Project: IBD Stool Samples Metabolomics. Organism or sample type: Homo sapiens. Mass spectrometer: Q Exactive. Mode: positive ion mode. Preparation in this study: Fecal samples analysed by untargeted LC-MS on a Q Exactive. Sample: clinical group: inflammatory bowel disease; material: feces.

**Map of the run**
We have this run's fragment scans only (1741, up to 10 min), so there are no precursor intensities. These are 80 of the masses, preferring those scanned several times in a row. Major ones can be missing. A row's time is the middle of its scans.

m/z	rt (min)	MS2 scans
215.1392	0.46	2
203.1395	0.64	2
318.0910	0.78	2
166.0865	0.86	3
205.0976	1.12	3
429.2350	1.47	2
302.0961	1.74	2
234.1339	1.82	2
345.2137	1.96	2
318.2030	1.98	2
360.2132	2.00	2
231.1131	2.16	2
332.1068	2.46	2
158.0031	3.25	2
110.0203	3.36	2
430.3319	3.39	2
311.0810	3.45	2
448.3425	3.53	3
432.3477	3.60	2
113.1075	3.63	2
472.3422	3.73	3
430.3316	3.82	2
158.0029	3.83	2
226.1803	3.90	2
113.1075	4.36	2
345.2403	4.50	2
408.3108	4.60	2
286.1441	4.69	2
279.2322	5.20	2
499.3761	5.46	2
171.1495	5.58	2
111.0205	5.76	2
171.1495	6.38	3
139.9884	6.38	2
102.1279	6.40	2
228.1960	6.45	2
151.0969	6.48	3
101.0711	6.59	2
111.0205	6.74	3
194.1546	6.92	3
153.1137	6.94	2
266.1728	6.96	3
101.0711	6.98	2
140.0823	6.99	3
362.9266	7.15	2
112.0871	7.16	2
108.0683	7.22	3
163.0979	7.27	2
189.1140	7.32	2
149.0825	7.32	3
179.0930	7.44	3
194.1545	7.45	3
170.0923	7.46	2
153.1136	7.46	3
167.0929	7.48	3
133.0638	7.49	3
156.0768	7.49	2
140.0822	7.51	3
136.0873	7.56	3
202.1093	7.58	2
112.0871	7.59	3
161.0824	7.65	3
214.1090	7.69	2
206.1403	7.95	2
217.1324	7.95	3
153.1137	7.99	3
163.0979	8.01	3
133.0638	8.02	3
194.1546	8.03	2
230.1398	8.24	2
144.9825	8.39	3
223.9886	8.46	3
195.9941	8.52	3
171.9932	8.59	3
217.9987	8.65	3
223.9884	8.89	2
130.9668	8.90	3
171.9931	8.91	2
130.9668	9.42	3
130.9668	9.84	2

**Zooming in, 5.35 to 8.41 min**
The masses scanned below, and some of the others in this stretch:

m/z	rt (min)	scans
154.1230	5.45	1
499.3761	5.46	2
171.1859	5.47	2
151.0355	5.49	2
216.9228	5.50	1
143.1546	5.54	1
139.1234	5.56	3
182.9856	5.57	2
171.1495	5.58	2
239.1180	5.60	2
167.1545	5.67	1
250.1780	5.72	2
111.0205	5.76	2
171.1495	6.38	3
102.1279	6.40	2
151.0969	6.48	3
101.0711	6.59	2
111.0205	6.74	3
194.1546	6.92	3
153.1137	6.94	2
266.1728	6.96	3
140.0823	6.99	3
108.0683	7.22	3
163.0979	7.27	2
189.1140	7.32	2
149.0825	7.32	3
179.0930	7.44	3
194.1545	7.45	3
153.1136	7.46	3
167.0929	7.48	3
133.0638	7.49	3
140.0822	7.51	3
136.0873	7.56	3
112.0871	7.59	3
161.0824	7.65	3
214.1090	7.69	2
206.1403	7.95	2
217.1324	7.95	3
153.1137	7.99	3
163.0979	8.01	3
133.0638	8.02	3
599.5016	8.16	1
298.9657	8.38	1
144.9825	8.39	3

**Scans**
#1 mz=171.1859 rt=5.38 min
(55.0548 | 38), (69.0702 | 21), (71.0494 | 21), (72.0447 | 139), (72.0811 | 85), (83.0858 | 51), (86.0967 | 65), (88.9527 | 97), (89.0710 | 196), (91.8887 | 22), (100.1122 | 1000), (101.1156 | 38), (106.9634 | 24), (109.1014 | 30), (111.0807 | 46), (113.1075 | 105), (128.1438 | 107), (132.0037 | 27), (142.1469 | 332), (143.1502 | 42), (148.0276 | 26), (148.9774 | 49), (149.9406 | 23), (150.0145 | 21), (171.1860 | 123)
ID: Ion C10H23N2+, likely [M+H]+ of C10H22N2; structure open.
Structure candidates for C10H22N2 [M+H]+, most likely first: 0.17 N,N,N',N'-tetraethylethene-1,2-diamine, CCN(C=CN(CC)CC)CC; 0.83 something else
Annotated peaks: 72.0811: C4H10N+; 83.0858: C6H11+; 86.0967: C5H12N+; 100.1122: C6H14N+; 113.1075: C6H13N2+; 128.1438: C8H18N+; 171.1860: precursor

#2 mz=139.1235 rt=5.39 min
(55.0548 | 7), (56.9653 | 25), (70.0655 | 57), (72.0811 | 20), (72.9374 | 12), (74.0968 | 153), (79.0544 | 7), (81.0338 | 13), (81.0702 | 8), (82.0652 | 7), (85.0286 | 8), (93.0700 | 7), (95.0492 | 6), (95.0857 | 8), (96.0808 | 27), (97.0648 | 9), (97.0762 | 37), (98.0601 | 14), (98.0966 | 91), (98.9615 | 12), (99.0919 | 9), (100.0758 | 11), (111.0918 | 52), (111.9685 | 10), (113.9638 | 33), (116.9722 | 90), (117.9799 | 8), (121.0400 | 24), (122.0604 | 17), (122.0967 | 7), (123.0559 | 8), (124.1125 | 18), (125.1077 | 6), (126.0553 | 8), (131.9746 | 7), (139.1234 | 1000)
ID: Ion formula probably C8H15N2+. This spectrum alone may not be enough to confirm it.
Annotated peaks: 55.0548: C4H7+; 70.0655: C4H8N+; 72.0811: C4H10N+; 74.0968: C4H12N+; 79.0544: C6H7+; 81.0702: C6H9+; 82.0652: C5H8N+; 93.0700: C7H9+; 95.0857: C7H11+; 96.0808: C6H10N+; 97.0762: C5H9N2+; 98.0966: C6H12N+; 99.0919: C5H11N2+; 111.0918: C6H11N2+; 122.0967: C8H12N+; 125.1077: C7H13N2+; 139.1234: precursor

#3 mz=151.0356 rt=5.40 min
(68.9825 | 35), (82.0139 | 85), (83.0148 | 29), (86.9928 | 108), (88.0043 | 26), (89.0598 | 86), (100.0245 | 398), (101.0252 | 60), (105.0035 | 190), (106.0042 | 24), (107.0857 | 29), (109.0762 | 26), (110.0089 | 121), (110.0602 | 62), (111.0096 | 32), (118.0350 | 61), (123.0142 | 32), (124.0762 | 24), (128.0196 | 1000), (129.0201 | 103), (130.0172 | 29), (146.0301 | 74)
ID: Likely magnesium adduct ion: MgC5H7N2O2+.

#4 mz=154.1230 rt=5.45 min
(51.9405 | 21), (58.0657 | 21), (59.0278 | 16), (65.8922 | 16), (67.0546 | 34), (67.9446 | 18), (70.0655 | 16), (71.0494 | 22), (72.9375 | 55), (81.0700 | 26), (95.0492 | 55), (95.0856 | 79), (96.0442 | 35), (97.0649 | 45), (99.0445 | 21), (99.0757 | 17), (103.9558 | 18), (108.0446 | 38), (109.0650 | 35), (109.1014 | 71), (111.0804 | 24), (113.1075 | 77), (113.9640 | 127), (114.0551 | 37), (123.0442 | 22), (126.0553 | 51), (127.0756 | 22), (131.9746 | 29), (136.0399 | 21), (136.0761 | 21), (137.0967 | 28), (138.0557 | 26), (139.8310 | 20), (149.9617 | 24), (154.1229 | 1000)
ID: Ion formula probably C9H16NO+.

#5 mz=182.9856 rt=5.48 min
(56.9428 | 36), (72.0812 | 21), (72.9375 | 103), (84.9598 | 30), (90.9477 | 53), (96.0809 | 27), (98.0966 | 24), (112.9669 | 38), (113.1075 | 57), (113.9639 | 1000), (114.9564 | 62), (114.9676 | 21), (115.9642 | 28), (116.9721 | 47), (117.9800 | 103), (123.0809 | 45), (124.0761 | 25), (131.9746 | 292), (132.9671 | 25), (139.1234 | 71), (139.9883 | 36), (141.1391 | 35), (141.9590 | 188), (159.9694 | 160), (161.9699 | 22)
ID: Likely inorganic or metal-containing ion.

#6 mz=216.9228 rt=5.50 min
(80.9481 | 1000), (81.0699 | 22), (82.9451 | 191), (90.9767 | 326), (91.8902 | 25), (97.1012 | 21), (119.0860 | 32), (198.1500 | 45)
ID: Likely salt cluster ion: C2O2ClF3Na3+.

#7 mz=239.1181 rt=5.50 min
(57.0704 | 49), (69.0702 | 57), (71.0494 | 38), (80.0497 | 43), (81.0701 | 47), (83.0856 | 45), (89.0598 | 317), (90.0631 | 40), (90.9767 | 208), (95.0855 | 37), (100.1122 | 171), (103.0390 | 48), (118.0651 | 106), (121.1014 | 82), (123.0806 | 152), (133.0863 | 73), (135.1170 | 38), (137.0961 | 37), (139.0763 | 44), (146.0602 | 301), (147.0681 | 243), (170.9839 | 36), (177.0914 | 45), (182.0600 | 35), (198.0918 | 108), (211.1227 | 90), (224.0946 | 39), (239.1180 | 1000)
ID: Ion formula probably C15H15N2O+. A better scan would help confirm this.
Annotated peaks: 57.0704: C4H9+; 69.0702: C5H9+; 71.0494: C4H7O+; 80.0497: C5H6N+; 81.0701: C6H9+; 95.0855: C7H11+; 118.0651: C8H8N+; 123.0806: C8H11O+; 146.0602: C9H8NO+; 147.0681: C9H9NO+•; 182.0600: C12H8NO+; 198.0918: C13H12NO+; 211.1227: C14H15N2+; 224.0946: C14H12N2O+•; 239.1180: precursor

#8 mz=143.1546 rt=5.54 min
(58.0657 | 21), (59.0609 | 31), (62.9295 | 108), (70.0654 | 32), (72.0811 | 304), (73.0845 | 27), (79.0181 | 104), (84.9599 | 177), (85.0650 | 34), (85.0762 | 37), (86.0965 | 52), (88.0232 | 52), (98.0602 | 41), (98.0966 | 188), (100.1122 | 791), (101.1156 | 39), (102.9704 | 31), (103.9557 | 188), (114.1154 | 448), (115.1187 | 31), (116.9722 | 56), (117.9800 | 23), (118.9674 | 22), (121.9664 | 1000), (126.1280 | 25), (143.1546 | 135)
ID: Ion C8H19N2+, likely [M+H]+ of C8H18N2; structure open.
Annotated peaks: 72.0811: C4H10N+; 86.0965: C5H12N+; 98.0966: C6H12N+; 100.1122: C6H14N+; 143.1546: precursor

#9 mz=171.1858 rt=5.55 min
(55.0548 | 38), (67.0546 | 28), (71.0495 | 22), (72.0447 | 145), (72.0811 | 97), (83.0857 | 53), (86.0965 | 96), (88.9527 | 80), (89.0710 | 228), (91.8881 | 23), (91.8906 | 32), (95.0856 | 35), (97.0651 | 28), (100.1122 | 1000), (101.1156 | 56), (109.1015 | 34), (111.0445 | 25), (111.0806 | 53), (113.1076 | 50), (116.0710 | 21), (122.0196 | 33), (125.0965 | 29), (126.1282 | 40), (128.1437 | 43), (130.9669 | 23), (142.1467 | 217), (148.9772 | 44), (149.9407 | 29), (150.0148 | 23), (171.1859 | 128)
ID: Ion C10H23N2+, likely [M+H]+ of C10H22N2; structure open.
Structure candidates for C10H22N2 [M+H]+, most likely first: 0.17 N,N,N',N'-tetraethylethene-1,2-diamine, CCN(C=CN(CC)CC)CC; 0.83 something else
Annotated peaks: 72.0811: C4H10N+; 83.0857: C6H11+; 86.0965: C5H12N+; 100.1122: C6H14N+; 113.1076: C6H13N2+; 126.1282: C8H16N+; 128.1437: C8H18N+; 171.1859: precursor

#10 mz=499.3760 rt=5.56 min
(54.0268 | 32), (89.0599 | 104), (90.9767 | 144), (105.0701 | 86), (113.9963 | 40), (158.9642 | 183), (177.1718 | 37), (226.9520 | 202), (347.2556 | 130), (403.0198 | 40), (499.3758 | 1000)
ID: Ion formula probably C30H52NaO4+. A better scan would help confirm this.

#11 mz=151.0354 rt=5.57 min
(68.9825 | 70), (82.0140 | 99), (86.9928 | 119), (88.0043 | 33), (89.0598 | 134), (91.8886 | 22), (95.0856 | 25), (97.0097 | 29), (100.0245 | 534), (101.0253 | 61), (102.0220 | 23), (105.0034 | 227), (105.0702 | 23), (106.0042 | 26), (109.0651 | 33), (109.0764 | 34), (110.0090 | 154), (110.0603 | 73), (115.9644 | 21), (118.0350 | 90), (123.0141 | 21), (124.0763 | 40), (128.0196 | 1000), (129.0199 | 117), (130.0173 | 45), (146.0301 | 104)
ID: Likely magnesium adduct ion: MgC5H7N2O2+.

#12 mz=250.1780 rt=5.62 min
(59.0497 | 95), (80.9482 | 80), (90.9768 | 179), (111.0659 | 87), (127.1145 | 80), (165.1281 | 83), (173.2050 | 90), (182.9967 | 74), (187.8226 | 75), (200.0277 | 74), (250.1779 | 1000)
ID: The ion is C13H25NNaO2+. Another ion of the same compound would help confirm this.

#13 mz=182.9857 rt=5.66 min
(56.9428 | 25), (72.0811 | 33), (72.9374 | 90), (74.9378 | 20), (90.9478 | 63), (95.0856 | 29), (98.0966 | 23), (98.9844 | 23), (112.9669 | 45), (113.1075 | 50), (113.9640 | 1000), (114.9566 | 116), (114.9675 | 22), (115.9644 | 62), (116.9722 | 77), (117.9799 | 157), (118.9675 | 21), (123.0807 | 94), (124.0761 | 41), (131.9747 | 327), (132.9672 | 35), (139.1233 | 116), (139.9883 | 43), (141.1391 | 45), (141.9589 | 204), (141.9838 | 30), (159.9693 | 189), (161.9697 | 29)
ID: Likely inorganic or metal-containing ion.

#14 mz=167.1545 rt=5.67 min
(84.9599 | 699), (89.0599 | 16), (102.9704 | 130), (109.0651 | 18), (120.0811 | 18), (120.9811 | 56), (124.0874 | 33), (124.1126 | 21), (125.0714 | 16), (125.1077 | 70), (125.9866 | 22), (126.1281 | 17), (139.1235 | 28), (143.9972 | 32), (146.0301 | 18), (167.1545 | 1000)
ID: Ion formula probably C10H19N2+. This spectrum alone may not be enough to confirm it.

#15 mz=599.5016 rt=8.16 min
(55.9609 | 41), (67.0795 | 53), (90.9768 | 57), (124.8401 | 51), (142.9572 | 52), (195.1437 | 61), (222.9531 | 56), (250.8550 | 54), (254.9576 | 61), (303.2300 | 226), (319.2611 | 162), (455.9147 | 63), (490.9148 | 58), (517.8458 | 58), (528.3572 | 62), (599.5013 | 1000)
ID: The ion is C37H68NaO4+. Another ion of the same compound would help confirm this.

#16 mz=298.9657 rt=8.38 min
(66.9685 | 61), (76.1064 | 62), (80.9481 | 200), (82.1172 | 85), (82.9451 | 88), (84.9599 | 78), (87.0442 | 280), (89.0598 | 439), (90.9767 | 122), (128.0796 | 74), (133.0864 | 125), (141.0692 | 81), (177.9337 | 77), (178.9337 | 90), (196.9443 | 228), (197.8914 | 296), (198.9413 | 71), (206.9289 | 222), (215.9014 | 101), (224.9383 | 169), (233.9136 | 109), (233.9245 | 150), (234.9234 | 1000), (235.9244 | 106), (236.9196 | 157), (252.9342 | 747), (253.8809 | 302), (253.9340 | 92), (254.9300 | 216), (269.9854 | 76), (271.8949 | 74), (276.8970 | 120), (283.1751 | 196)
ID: Likely inorganic or metal-containing ion.

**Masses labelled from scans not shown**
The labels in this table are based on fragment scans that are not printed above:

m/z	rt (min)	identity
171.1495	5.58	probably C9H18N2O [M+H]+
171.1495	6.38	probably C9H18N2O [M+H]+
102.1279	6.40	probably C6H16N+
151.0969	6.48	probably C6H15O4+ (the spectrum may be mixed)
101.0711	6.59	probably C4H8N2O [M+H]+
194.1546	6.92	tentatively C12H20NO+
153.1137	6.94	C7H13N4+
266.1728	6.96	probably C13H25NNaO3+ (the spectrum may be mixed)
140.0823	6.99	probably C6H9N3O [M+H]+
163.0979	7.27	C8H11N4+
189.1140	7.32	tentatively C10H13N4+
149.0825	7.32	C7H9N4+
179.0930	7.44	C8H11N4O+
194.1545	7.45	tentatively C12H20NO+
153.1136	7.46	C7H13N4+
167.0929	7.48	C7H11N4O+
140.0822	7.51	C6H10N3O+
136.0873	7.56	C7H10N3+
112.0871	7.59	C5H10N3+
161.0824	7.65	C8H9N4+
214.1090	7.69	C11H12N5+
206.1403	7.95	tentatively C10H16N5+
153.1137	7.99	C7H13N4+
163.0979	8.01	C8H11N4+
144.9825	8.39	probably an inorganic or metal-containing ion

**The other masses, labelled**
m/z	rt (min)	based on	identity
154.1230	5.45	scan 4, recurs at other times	tentatively C9H16NO+ (perhaps background, or a peak's tail)
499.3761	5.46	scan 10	tentatively C30H52NaO4+
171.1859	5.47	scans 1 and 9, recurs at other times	probably C10H22N2 [M+H]+ (perhaps background, or a peak's tail)
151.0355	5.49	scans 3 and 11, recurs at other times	probably a magnesium adduct ion (perhaps background, or a peak's tail)
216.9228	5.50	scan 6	probably a salt cluster ion
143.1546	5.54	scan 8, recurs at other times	probably C8H18N2 [M+H]+ (perhaps background, or a peak's tail)
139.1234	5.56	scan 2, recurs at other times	tentatively C8H15N2+ (perhaps background, or a peak's tail)
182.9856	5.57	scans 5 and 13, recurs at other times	probably an inorganic or metal-containing ion (perhaps background, or a peak's tail)
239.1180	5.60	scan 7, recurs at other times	tentatively C15H15N2O+ (perhaps background, or a peak's tail)
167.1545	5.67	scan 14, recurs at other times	tentatively C10H19N2+ (perhaps background, or a peak's tail)
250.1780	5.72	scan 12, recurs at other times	probably C13H25NNaO2+ (perhaps background, or a peak's tail)
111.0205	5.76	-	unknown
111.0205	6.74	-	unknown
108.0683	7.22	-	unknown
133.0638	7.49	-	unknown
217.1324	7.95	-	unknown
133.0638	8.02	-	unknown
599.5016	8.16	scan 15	probably C37H68NaO4+
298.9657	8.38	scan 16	probably an inorganic or metal-containing ion